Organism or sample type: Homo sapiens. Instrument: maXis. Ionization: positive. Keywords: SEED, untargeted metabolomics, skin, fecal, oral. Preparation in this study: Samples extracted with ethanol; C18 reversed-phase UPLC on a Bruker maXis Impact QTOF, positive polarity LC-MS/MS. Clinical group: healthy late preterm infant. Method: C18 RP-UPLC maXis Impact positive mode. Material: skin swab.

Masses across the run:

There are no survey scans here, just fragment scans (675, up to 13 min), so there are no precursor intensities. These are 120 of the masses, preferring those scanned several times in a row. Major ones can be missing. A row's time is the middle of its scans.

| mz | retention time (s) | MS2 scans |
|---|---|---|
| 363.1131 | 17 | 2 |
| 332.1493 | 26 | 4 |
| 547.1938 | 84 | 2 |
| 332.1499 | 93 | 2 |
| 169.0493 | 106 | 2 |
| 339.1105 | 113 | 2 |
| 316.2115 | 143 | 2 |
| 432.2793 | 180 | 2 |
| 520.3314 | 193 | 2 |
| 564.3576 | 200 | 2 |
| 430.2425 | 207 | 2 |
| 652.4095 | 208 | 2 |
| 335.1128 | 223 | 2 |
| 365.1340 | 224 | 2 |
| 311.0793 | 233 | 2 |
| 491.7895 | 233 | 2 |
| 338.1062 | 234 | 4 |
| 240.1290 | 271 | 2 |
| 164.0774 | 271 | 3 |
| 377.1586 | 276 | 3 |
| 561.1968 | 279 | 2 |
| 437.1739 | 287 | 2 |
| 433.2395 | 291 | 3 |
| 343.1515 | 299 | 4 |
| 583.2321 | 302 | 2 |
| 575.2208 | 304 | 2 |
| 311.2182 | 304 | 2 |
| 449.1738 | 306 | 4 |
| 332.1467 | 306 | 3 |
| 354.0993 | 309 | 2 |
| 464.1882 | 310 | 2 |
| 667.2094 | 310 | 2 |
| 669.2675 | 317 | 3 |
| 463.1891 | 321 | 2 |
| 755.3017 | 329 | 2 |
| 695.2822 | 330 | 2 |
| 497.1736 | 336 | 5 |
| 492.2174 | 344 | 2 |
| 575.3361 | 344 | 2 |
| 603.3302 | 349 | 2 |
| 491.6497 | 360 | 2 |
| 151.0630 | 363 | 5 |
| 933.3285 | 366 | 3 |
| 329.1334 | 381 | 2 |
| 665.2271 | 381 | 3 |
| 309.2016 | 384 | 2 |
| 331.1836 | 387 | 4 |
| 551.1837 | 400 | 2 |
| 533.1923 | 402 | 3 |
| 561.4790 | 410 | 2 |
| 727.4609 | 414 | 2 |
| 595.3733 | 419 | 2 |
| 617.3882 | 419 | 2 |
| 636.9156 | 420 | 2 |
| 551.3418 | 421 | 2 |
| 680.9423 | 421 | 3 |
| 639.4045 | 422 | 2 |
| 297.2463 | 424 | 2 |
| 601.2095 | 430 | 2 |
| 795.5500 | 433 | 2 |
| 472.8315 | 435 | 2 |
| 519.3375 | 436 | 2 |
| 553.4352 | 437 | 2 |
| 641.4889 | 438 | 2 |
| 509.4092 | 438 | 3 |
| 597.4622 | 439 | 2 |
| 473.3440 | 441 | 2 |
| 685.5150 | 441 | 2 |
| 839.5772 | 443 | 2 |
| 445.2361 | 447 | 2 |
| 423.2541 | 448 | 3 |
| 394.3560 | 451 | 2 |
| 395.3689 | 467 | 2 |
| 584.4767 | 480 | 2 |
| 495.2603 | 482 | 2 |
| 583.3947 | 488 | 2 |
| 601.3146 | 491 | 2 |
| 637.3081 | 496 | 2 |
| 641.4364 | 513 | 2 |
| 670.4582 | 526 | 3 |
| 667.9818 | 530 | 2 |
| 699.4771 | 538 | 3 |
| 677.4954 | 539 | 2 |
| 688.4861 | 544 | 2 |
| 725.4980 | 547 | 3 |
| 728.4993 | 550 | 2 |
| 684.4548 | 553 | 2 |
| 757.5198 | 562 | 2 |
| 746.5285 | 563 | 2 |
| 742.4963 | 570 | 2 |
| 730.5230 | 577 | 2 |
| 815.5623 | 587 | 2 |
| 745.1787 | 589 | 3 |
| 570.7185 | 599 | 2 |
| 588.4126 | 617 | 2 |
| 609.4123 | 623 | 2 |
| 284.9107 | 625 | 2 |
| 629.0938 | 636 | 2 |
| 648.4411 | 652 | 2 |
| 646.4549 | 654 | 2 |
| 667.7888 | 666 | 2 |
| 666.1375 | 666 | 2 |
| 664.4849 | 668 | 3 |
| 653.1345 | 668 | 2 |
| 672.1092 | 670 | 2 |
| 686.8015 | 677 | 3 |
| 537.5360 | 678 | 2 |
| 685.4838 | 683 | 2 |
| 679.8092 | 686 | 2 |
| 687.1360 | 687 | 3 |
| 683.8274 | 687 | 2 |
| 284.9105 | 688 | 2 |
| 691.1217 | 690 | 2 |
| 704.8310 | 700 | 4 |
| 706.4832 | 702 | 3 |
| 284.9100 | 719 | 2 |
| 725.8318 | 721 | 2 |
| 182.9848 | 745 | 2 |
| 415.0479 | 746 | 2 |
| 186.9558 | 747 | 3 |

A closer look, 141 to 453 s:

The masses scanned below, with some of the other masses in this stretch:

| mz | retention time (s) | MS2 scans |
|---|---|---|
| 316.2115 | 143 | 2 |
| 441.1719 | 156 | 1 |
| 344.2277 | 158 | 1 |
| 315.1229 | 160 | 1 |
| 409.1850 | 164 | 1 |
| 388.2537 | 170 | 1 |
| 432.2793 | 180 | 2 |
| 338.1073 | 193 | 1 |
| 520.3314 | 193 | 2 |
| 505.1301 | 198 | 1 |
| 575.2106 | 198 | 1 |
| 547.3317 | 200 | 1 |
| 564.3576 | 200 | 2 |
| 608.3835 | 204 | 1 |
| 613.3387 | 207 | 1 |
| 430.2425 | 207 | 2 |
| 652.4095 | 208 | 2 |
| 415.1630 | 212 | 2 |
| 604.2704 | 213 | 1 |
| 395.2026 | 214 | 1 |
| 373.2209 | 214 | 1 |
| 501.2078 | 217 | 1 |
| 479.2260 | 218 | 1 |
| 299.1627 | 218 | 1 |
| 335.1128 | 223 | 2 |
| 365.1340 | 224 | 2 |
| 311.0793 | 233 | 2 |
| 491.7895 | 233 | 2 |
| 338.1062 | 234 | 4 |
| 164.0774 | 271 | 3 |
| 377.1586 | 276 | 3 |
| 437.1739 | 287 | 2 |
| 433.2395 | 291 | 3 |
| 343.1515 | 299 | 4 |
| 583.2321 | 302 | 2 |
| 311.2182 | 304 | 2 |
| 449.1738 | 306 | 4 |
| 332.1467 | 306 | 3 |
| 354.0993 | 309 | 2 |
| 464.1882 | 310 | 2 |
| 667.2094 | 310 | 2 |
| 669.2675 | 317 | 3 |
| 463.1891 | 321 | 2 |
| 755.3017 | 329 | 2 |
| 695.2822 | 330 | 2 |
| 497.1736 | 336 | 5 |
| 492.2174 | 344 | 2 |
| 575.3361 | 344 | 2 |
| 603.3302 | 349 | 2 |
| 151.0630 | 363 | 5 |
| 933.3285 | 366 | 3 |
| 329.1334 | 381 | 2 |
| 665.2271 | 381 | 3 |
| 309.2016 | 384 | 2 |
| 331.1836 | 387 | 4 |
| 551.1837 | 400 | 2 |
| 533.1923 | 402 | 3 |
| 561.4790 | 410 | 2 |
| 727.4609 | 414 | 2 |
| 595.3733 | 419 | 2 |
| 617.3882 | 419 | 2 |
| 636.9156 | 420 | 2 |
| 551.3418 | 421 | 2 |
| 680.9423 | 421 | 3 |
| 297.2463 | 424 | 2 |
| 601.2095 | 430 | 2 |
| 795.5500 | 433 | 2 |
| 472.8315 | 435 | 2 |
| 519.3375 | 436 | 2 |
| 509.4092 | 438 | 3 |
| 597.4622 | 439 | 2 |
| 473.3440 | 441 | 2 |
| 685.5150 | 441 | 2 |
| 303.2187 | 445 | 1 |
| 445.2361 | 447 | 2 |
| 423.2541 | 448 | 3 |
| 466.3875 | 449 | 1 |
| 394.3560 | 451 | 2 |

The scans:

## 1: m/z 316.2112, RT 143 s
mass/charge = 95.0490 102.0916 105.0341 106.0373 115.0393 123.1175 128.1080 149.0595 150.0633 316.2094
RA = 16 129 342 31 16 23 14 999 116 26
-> C16H30NO5+; most likely C16H29NO5 as [M+H]+. No structure assigned. A better scan would help confirm this. Confidence 0.83.
Peak formulas, by exact mass:
- 316.2094 = C16H30NO5+ precursor
- 149.0595 = C9H9O2+
- 105.0341 = C7H5O+
- 102.0916 = C5H12NO+
Candidates for C16H29NO5 [M+H]+, with the chance of each:
- COC(=O)CCC(=O)OCCN1C(C)(C)CC(O)CC1(C)C, p=9%
- CC1(C)CC(OC(=O)CCCC(=O)O)CC(C)(C)N1CCO (in silico), p=3%
- none of these, p=88%

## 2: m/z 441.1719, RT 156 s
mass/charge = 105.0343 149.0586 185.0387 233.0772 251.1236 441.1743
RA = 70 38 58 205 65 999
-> Formula candidates: C19H30NaO10+, score 0.24.

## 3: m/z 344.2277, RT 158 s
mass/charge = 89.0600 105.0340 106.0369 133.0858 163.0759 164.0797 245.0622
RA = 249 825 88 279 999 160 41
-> Likely heptaethylene glycol, OCCOCCOCCOCCOCCOCCOCCO (C14H30O8, [M+NH4]+). Confidence 0.87. Class: Organooxygen compounds.
Peak formulas, by exact mass:
- 163.0759 = C10H11O2+
- 133.0858 = C6H13O3+ (*CCOCCOCCO)
- 105.0340 = C7H5O+
- 89.0600 = C4H9O2+ (*CCOCCO)
Candidates for C14H30O8 [M+NH4]+, with the chance of each:
- heptaethylene glycol, OCCOCCOCCOCCOCCOCCOCCO, p=87%
- none of these, p=13%

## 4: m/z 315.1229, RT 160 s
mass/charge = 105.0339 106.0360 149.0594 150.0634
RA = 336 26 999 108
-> [M+H]+ of C18H18O5; best candidate, uncertain: Diethylene glycol dibenzoate, O=C(OCCOCCOC(=O)c1ccccc1)c1ccccc1. Confidence 0.56.
Peak formulas, by exact mass:
- 149.0594 = C9H9O2+
- 105.0339 = C7H5O+
Candidates for C18H18O5 [M+H]+, with the chance of each:
- Diethylene glycol dibenzoate, O=C(OCCOCCOC(=O)c1ccccc1)c1ccccc1, p=56%
- none of these, p=44%

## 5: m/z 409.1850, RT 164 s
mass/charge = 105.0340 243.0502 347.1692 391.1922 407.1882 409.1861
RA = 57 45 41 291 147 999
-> Ion formula probably C19H30NaO8+. A better scan would help confirm this.

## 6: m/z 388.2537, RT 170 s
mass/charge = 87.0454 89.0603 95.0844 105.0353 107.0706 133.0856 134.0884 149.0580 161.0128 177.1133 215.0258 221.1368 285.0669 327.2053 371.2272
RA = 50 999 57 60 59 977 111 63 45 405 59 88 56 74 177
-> Likely Octaethylene glycol, OCCOCCOCCOCCOCCOCCOCCOCCO (C16H34O9, [M+NH4]+). Confidence 0.88. Class: Organooxygen compounds.
Peak formulas, by exact mass:
- 371.2272 = C16H35O9+
- 327.2053 = C14H31O8+ (*OCCOCCOCCOCCOCCOCCOCCO)
- 177.1133 = C8H17O4+ (*CCOCCOCCOCCO)
- 133.0856 = C6H13O3+ (*CCOCCOCCO)
- 107.0706 = C4H11O3+ (*OCCOCCO)
- 105.0353 = C7H5O+
- 95.0844 = C7H11+
- 89.0603 = C4H9O2+ (*CCOCCO)
- 87.0454 = C4H7O2+
Candidates for C16H34O9 [M+NH4]+, with the chance of each:
- Octaethylene glycol, OCCOCCOCCOCCOCCOCCOCCOCCO, p=88%
- none of these, p=12%

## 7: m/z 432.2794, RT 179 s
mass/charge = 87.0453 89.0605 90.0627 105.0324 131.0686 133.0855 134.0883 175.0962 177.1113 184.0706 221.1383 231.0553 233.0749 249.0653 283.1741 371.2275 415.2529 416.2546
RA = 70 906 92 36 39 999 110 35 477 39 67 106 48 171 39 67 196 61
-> Likely Nonaethylene glycol, OCCOCCOCCOCCOCCOCCOCCOCCOCCO (C18H38O10, [M+NH4]+). Confidence 0.86.
Peak formulas, by exact mass:
- 415.2529 = C18H39O10+
- 371.2275 = C16H35O9+ (*OCCOCCOCCOCCOCCOCCOCCOCCO)
- 221.1383 = C10H21O5+ (*CCOCCOCCOCCOCCO)
- 177.1113 = C8H17O4+ (*CCOCCOCCOCCO)
- 133.0855 = C6H13O3+ (*CCOCCOCCO)
- 89.0605 = C4H9O2+ (*CCOCCO)
- 87.0453 = C4H7O2+
Candidates for C18H38O10 [M+NH4]+, with the chance of each:
- Nonaethylene glycol, OCCOCCOCCOCCOCCOCCOCCOCCOCCO, p=86%
- none of these, p=14%

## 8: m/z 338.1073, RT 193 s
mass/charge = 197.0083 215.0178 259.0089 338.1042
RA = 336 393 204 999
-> Ion formula probably C18H18NaO5+. The selected precursor is its M+1 isotope peak.

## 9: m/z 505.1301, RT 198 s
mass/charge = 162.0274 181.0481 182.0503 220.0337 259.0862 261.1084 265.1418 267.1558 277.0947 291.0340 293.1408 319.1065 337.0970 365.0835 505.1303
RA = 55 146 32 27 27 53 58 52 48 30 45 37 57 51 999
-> C22H26NaO12+; most likely C22H26O12 as [M+Na]+. No structure assigned. Confidence 0.87.
Peak formulas, by exact mass:
- 505.1303 = C22H26NaO12+ precursor
- 319.1065 = C13H19O9+
- 293.1408 = C16H21O5+
- 277.0947 = C11H17O8+
- 261.1084 = C13H18NaO4+
Candidates for C22H26O12 [M+Na]+, with the chance of each:
- 4-Hydroxy-2-methoxyphenol 1-O-(6-O-syringoyl)glucoside, COc1cc(O)ccc1OC1OC(COC(=O)c2cc(OC)c(O)c(OC)c2)C(O)C(O)C1O, p=18%
- COc1cc(OC2OC(COC(=O)c3cc(OC)c(O)c(OC)c3)C(O)C(O)C2O)ccc1O, p=7%
- none of these, p=75%

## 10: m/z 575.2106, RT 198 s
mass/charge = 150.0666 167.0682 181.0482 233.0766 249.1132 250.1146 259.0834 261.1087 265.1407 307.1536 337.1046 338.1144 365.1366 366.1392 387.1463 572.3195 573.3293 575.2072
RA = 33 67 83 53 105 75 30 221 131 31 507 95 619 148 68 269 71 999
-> Likely Lyoniside, COc1cc(C2c3c(cc(OC)c(O)c3OC)CC(CO)C2COC2OCC(O)C(O)C2O)cc(OC)c1O or a close isomer (C27H36O12, [M+Na]+). A better scan would help confirm this. Confidence 0.74.
Peak formulas, by exact mass:
- 575.2072 = C27H36NaO12+ precursor
- 365.1366 = C20H22NaO5+
- 337.1046 = C18H18NaO5+
- 265.1407 = C13H22NaO4+
- 261.1087 = C13H18NaO4+
- 259.0834 = C11H15O7+
- 233.0766 = C11H14NaO4+
- 167.0682 = C7H12NaO3+
Candidates for C27H36O12 [M+Na]+, with the chance of each:
- Lyoniside, COc1cc(C2c3c(cc(OC)c(O)c3OC)CC(CO)C2COC2OCC(O)C(O)C2O)cc(OC)c1O, p=23%
- COc1cc(C2c3c(cc(OC)c(OC4OCC(O)C(O)C4O)c3OC)CC(CO)C2CO)cc(OC)c1O, p=4%
- none of these, p=73%

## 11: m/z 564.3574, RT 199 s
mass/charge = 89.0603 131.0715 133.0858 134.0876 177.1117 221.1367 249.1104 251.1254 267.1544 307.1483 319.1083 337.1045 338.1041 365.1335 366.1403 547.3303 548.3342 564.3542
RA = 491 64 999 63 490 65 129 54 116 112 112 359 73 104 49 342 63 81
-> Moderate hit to dodecaethylene glycol, OCCOCCOCCOCCOCCOCCOCCOCCOCCOCCOCCOCCO; C24H50O13 as [M+NH4]+. The formula is firmer than the structure.
Peak formulas, by exact mass:
- 564.3542 = C24H54NO13+ precursor
- 547.3303 = C24H51O13+
- 221.1367 = C10H21O5+
- 177.1117 = C8H17O4+
- 133.0858 = C6H13O3+
- 131.0715 = C6H11O3+
- 89.0603 = C4H9O2+

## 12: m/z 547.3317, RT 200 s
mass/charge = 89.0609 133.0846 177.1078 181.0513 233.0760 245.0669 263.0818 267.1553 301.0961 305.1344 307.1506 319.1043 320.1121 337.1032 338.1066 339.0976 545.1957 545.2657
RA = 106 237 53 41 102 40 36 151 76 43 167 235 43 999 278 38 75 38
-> Comes out with scan 11, and together they fit one molecule, C24H50O13, as [M+NH4]+ there and [M+H]+ here. That would make the ion C24H51O13+.

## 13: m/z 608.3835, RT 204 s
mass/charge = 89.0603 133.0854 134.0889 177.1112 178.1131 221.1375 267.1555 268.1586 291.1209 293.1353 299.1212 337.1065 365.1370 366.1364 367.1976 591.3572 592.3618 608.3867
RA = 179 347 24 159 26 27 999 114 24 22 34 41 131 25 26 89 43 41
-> Ion formula C26H58NO14+; adduct and structure open. Some main peaks are unassigned, so the spectrum may be mixed.

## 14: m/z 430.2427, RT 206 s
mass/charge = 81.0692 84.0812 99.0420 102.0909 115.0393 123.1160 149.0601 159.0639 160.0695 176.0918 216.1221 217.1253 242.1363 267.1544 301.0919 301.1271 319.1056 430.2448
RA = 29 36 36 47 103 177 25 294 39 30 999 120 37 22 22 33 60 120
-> Likely COC(=O)CCC(=O)OCCN1C(C)(C)CC(OC(=O)CCC(=O)OC)CC1(C)C (C21H35NO8, [M+H]+). Confidence 0.77.
Peak formulas, by exact mass:
- 430.2448 = C21H36NO8+ precursor
- 216.1221 = C10H18NO4+
- 159.0639 = C7H11O4+ (*CCOC(=O)CCC(=O)OC)
- 123.1160 = C9H15+
- 115.0393 = C5H7O3+ (*C(=O)CCC(=O)OC)
- 102.0909 = C5H12NO+
Candidates for C21H35NO8 [M+H]+, with the chance of each:
- COC(=O)CCC(=O)OCCN1C(C)(C)CC(OC(=O)CCC(=O)OC)CC1(C)C, p=77%
- none of these, p=23%

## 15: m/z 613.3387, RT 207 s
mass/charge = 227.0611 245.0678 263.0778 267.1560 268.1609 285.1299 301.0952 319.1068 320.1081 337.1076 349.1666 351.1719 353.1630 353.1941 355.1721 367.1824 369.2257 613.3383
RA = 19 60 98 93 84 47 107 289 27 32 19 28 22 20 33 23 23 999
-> Ion formula probably C26H54NaO14+. This ion alone may not settle the call.

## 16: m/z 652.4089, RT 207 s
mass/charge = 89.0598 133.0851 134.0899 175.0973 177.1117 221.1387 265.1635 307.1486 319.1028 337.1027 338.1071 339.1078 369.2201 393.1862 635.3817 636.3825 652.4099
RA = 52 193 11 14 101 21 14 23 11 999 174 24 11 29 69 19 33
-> Ion formula probably C28H62NO15+.

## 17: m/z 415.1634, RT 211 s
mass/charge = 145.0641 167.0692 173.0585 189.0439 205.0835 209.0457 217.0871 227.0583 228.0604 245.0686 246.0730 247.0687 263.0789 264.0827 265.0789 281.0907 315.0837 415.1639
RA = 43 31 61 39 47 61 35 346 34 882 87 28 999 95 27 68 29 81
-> Ion formula probably C19H27O10+. Possibly formed in the source. Confidence 0.56.
Peak formulas, by exact mass:
- 415.1639 = C19H27O10+ precursor
- 263.0789 = C10H15O8+
- 245.0686 = C10H13O7+
- 209.0457 = C10H9O5+
- 173.0585 = C11H9O2+
- 145.0641 = C10H9O+

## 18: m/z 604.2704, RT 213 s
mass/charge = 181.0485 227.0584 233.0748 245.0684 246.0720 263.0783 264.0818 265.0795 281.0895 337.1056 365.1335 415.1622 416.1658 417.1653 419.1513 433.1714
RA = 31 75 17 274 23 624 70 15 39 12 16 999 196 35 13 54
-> C30H39N5NaO7+; most likely C30H39N5O7 as [M+Na]+. No structure assigned. This ion alone may not settle the call. Confidence 0.72.

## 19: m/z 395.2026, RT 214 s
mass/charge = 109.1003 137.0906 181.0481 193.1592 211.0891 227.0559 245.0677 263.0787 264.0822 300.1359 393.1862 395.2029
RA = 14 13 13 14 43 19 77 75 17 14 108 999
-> Ion formula probably C19H32NaO7+.

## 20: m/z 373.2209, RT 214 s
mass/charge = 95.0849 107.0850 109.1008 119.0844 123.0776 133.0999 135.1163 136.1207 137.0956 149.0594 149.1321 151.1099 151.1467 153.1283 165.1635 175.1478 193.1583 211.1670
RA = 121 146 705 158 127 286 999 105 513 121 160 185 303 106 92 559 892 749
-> C19H33O7+; most likely C19H32O7 as [M+H]+. No structure assigned. Confidence 0.96. Class: Fatty Acyls.
Peak formulas, by exact mass:
- 193.1583 = C13H21O+
- 175.1478 = C13H19+
- 165.1635 = C12H21+
- 153.1283 = C10H17O+
- 151.1467 = C11H19+
- 149.1321 = C11H17+
- 149.0594 = C9H9O2+
- 137.0956 = C9H13O+
- 135.1163 = C10H15+
- 133.0999 = C10H13+
- 119.0844 = C9H11+
- 109.1008 = C8H13+
- 107.0850 = C8H11+
- 95.0849 = C7H11+
Candidates for C19H32O7 [M+H]+, with the chance of each:
- CC1=CC(=O)CC(C)(C)C1CCC(C)OC1OC(CO)C(O)C(O)C1O, p=12%
- none of these, p=88%

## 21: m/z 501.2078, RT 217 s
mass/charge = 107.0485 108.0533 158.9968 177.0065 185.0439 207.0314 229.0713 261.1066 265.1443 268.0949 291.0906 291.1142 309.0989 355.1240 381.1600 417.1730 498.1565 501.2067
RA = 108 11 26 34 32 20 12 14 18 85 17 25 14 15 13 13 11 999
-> C25H34NaO9+; most likely C25H34O9 as [M+Na]+. No structure assigned. Confidence 0.83.
Peak formulas, by exact mass:
- 501.2067 = C25H34NaO9+ precursor
- 309.0989 = C15H17O7+
- 207.0314 = C10H7O5+
Candidates for C25H34O9 [M+Na]+, with the chance of each:
- OCC1OC(OC(CCc2ccc(O)cc2)CC(O)CCc2ccc(O)cc2)C(O)C(O)C1O, p=51%
- none of these, p=49%

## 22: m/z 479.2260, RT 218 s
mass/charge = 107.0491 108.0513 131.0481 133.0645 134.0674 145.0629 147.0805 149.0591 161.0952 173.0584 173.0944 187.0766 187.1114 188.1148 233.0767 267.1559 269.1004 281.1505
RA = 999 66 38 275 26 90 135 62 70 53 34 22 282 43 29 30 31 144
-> Appears at about the same time as scan 21, and the two masses fit one molecule, C25H34O9, as [M+Na]+ there and [M+H]+ here. Tentatively OCC1OC(OC(CCc2ccc(O)cc2)CC(O)CCc2ccc(O)cc2)C(O)C(O)C1O or a related isomer (C25H34O9, [M+H]+). Confidence 0.51.
Peak formulas, by exact mass:
- 187.1114 = C13H15O+
- 173.0584 = C11H9O2+
- 161.0952 = C11H13O+
- 149.0591 = C9H9O2+
- 147.0805 = C10H11O+
- 133.0645 = C9H9O+
- 107.0491 = C7H7O+
Candidates for C25H34O9 [M+H]+, with the chance of each:
- OCC1OC(OC(CCc2ccc(O)cc2)CC(O)CCc2ccc(O)cc2)C(O)C(O)C1O, p=24%
- none of these, p=76%

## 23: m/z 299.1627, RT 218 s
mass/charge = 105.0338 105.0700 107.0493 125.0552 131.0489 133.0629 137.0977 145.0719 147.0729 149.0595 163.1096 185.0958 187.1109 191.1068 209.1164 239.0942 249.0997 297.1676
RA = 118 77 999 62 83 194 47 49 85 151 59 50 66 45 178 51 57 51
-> C19H23O3+; most likely C19H22O3 as [M+H]+. No structure assigned. Confidence 0.81.
Peak formulas, by exact mass:
- 209.1164 = C12H17O3+
- 191.1068 = C12H15O2+
- 187.1109 = C13H15O+
- 185.0958 = C13H13O+
- 149.0595 = C9H9O2+
- 137.0977 = C9H13O+
- 131.0489 = C9H7O+
- 107.0493 = C7H7O+
- 105.0700 = C8H9+
- 105.0338 = C7H5O+

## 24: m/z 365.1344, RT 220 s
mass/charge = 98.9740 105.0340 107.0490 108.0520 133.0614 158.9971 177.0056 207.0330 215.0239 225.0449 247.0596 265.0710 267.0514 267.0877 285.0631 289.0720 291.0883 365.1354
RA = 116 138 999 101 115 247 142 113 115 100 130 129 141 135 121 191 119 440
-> Ion formula probably C20H22NaO5+. A better scan would help confirm this.

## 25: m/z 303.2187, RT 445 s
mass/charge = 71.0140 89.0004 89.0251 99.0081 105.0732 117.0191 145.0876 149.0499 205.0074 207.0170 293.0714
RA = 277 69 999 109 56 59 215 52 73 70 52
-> [M+H]+ of C16H30O5; best candidate, uncertain: dibutyl 2-butoxybutanedioate, CCCCOC(=O)CC(OCCCC)C(=O)OCCCC. A better scan would help confirm this. Confidence 0.51.
Peak formulas, by exact mass:
- 145.0876 = C7H13O3+
- 117.0191 = C4H5O4+
- 99.0081 = C4H3O3+
- 89.0251 = C3H5O3+
- 71.0140 = C3H3O2+
Candidates for C16H30O5 [M+H]+, with the chance of each:
- dibutyl 2-butoxybutanedioate, CCCCOC(=O)CC(OCCCC)C(=O)OCCCC, p=51%
- bis(2-methylpropyl) 2-(2-methylpropoxy)butanedioate, CC(C)COC(=O)CC(OCC(C)C)C(=O)OCC(C)C, p=8%
- none of these, p=41%

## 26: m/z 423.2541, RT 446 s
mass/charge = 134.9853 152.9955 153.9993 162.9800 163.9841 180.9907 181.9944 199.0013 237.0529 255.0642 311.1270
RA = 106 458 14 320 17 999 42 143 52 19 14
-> [M+H]+ of C20H39O7P; best candidate, uncertain: dibutyl 2-dibutoxyphosphorylbutanedioate, CCCCOC(=O)CC(C(=O)OCCCC)P(=O)(OCCCC)OCCCC. A better scan would help confirm this. Confidence 0.54.
Peak formulas, by exact mass:
- 237.0529 = C8H14O6P+
- 180.9907 = C4H6O6P+
- 162.9800 = C4H4O5P+
- 152.9955 = C3H6O5P+
- 134.9853 = C3H4O4P+
Candidates for C20H39O7P [M+H]+, with the chance of each:
- dibutyl 2-dibutoxyphosphorylbutanedioate, CCCCOC(=O)CC(C(=O)OCCCC)P(=O)(OCCCC)OCCCC, p=54%
- none of these, p=46%

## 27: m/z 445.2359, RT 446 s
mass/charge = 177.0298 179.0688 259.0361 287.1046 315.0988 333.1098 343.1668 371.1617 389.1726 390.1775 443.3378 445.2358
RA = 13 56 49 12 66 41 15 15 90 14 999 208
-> Comes out with scan 26, and the two masses fit one molecule, C20H39O7P, as [M+H]+ there and [M+Na]+ here. So this ion is probably C20H39NaO7P+.

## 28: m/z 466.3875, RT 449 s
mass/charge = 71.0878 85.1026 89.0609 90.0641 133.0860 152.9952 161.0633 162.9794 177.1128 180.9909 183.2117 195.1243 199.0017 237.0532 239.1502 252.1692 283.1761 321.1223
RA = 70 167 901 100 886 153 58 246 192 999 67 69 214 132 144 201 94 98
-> Fragments with one fitting formula: 89.0609 C4H9O2+, 85.1026 C6H13+. Often a marker: 89.0609 (polyethylene glycol unit); isomers are possible.

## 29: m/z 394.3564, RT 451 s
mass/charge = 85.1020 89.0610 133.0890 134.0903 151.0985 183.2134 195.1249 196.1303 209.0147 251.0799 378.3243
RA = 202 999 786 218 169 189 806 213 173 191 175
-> Tentatively 2-[2-[2-(2-tridecoxyethoxy)ethoxy]ethoxy]ethanol, CCCCCCCCCCCCCOCCOCCOCCOCCO or a related isomer (C21H44O5, [M+NH4]+). Confidence 0.60. Class: Organooxygen compounds.
Peak formulas, by exact mass:
- 378.3243 = C20H44NO5+
- 195.1249 = C8H19O5+
- 151.0985 = C6H15O4+
- 85.1020 = C6H13+

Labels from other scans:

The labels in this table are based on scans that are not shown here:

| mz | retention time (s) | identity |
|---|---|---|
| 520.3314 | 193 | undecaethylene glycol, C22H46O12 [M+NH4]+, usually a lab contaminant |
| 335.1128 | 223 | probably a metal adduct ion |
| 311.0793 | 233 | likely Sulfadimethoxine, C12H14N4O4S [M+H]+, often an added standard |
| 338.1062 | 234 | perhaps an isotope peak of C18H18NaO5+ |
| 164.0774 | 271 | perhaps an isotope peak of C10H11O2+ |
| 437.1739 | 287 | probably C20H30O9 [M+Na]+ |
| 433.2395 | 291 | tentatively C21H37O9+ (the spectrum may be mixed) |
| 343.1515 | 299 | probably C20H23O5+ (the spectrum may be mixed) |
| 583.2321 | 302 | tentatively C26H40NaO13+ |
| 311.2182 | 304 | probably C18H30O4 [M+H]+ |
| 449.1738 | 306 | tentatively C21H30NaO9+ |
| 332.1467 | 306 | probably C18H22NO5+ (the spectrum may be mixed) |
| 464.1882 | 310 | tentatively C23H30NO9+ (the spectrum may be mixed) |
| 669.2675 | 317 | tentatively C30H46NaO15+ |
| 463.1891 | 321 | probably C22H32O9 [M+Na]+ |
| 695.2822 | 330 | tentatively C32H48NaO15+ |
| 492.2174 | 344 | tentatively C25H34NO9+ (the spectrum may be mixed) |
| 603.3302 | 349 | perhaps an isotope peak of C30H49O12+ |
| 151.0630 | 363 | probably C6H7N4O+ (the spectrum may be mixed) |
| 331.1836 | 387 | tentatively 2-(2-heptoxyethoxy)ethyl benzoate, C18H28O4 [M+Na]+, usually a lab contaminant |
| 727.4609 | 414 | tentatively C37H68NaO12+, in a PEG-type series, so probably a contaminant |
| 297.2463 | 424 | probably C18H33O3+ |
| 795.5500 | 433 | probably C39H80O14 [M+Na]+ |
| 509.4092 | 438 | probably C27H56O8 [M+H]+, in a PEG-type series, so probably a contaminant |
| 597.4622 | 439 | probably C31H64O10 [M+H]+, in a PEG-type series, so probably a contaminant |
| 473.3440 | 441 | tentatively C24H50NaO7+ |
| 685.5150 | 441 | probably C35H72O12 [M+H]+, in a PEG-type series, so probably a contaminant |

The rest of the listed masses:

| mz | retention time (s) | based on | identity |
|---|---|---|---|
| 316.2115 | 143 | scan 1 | probably C16H29NO5 [M+H]+ |
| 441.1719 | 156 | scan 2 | unassigned |
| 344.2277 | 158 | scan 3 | likely heptaethylene glycol, C14H30O8 [M+NH4]+, usually a lab contaminant |
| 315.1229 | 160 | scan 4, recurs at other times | tentatively Diethylene glycol dibenzoate, C18H18O5 [M+H]+, usually a lab contaminant (perhaps background, or a peak's tail) |
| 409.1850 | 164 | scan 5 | tentatively C19H30NaO8+ |
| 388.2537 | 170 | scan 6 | likely Octaethylene glycol, C16H34O9 [M+NH4]+, usually a lab contaminant |
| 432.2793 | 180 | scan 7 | likely Nonaethylene glycol, C18H38O10 [M+NH4]+, usually a lab contaminant |
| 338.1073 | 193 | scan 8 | perhaps an isotope peak of C18H18NaO5+ |
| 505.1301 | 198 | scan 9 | probably C22H26O12 [M+Na]+ |
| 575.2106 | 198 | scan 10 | likely Lyoniside or an isomer, C27H36O12 [M+Na]+ |
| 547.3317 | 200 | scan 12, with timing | probably [M+H]+ of the molecule that gives 564.3576 (tentatively dodecaethylene glycol or an isomer), usually a lab contaminant |
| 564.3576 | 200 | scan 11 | tentatively dodecaethylene glycol or an isomer, C24H50O13 [M+NH4]+, usually a lab contaminant |
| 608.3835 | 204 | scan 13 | probably C26H58NO14+ (the spectrum may be mixed) |
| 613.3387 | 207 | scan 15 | tentatively C26H54NaO14+ |
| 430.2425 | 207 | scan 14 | likely COC(=O)CCC(=O)OCCN1C(C)(C)CC(OC(=O)CCC(=O)OC)CC1(C)C, C21H35NO8 [M+H]+, usually a lab contaminant |
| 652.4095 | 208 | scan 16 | tentatively C28H62NO15+ |
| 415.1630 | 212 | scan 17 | tentatively C19H27O10+ |
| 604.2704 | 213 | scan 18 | probably C30H39N5O7 [M+Na]+ |
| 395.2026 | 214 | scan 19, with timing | probably [M+Na]+ of the molecule that gives 373.2209 (C19H32O7) |
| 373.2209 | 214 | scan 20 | probably C19H32O7 [M+H]+ |
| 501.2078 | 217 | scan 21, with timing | probably [M+Na]+ of the molecule that gives 479.2260 (C25H34O9) |
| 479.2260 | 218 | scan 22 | tentatively OCC1OC(OC(CCc2ccc(O)cc2)CC(O)CCc2ccc(O)cc2)C(O)C(O)C1O or an isomer, C25H34O9 [M+H]+ |
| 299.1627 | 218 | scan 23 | probably C19H22O3 [M+H]+ |
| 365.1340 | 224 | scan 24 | tentatively C20H22NaO5+ |
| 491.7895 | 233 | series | probably a PEG-type polymer or detergent, in a series 44.026 Da apart in neutral mass |
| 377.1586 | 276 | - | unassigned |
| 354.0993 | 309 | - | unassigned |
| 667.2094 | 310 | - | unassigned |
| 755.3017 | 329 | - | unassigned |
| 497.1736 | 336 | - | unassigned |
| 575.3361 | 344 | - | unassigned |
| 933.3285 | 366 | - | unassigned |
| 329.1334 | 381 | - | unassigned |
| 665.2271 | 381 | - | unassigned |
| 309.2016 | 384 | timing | probably [M+H]+ of the molecule that gives 331.1836 (tentatively 2-(2-heptoxyethoxy)ethyl benzoate), usually a lab contaminant |
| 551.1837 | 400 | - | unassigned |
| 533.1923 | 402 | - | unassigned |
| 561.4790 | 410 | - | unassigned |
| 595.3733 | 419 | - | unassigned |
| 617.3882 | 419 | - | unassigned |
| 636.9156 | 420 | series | probably a PEG-type polymer or detergent, in a series 44.026 Da apart in neutral mass |
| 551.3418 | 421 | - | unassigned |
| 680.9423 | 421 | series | probably a PEG-type polymer or detergent, in a series 44.026 Da apart in neutral mass |
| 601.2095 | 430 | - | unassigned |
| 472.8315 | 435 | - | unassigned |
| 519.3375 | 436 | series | probably a PEG-type polymer or detergent, in a series 44.026 Da apart in neutral mass |
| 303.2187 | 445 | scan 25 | tentatively dibutyl 2-butoxybutanedioate, C16H30O5 [M+H]+, usually a lab contaminant |
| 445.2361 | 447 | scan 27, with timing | probably [M+Na]+ of the molecule that gives 423.2541 (tentatively dibutyl 2-dibutoxyphosphorylbutanedioate), usually a lab contaminant |
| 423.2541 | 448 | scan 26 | tentatively dibutyl 2-dibutoxyphosphorylbutanedioate, C20H39O7P [M+H]+, usually a lab contaminant |
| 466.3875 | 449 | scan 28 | unassigned |
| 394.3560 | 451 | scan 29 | tentatively 2-[2-[2-(2-tridecoxyethoxy)ethoxy]ethoxy]ethanol or an isomer, C21H44O5 [M+NH4]+, usually a lab contaminant |

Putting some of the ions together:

- At 200 s, 2 masses probably come from one molecule, tentatively dodecaethylene glycol or an isomer (C24H50O13), usually a lab contaminant: 564.3576 [M+NH4]+ and 547.3317 [M+H]+.
- At 214 s, 2 masses probably come from one molecule, C19H32O7: 373.2209 [M+H]+ and 395.2026 [M+Na]+.
- At 218 s, 2 masses probably come from one molecule, tentatively OCC1OC(OC(CCc2ccc(O)cc2)CC(O)CCc2ccc(O)cc2)C(O)C(O)C1O or an isomer (C25H34O9): 479.2260 [M+H]+ and 501.2078 [M+Na]+.
- At 387 s, 2 masses probably come from one molecule, tentatively 2-(2-heptoxyethoxy)ethyl benzoate (C18H28O4), usually a lab contaminant: 331.1836 [M+Na]+ and 309.2016 [M+H]+.
- At 448 s, 2 masses probably come from one molecule, tentatively dibutyl 2-dibutoxyphosphorylbutanedioate (C20H39O7P), usually a lab contaminant: 423.2541 [M+H]+ and 445.2361 [M+Na]+.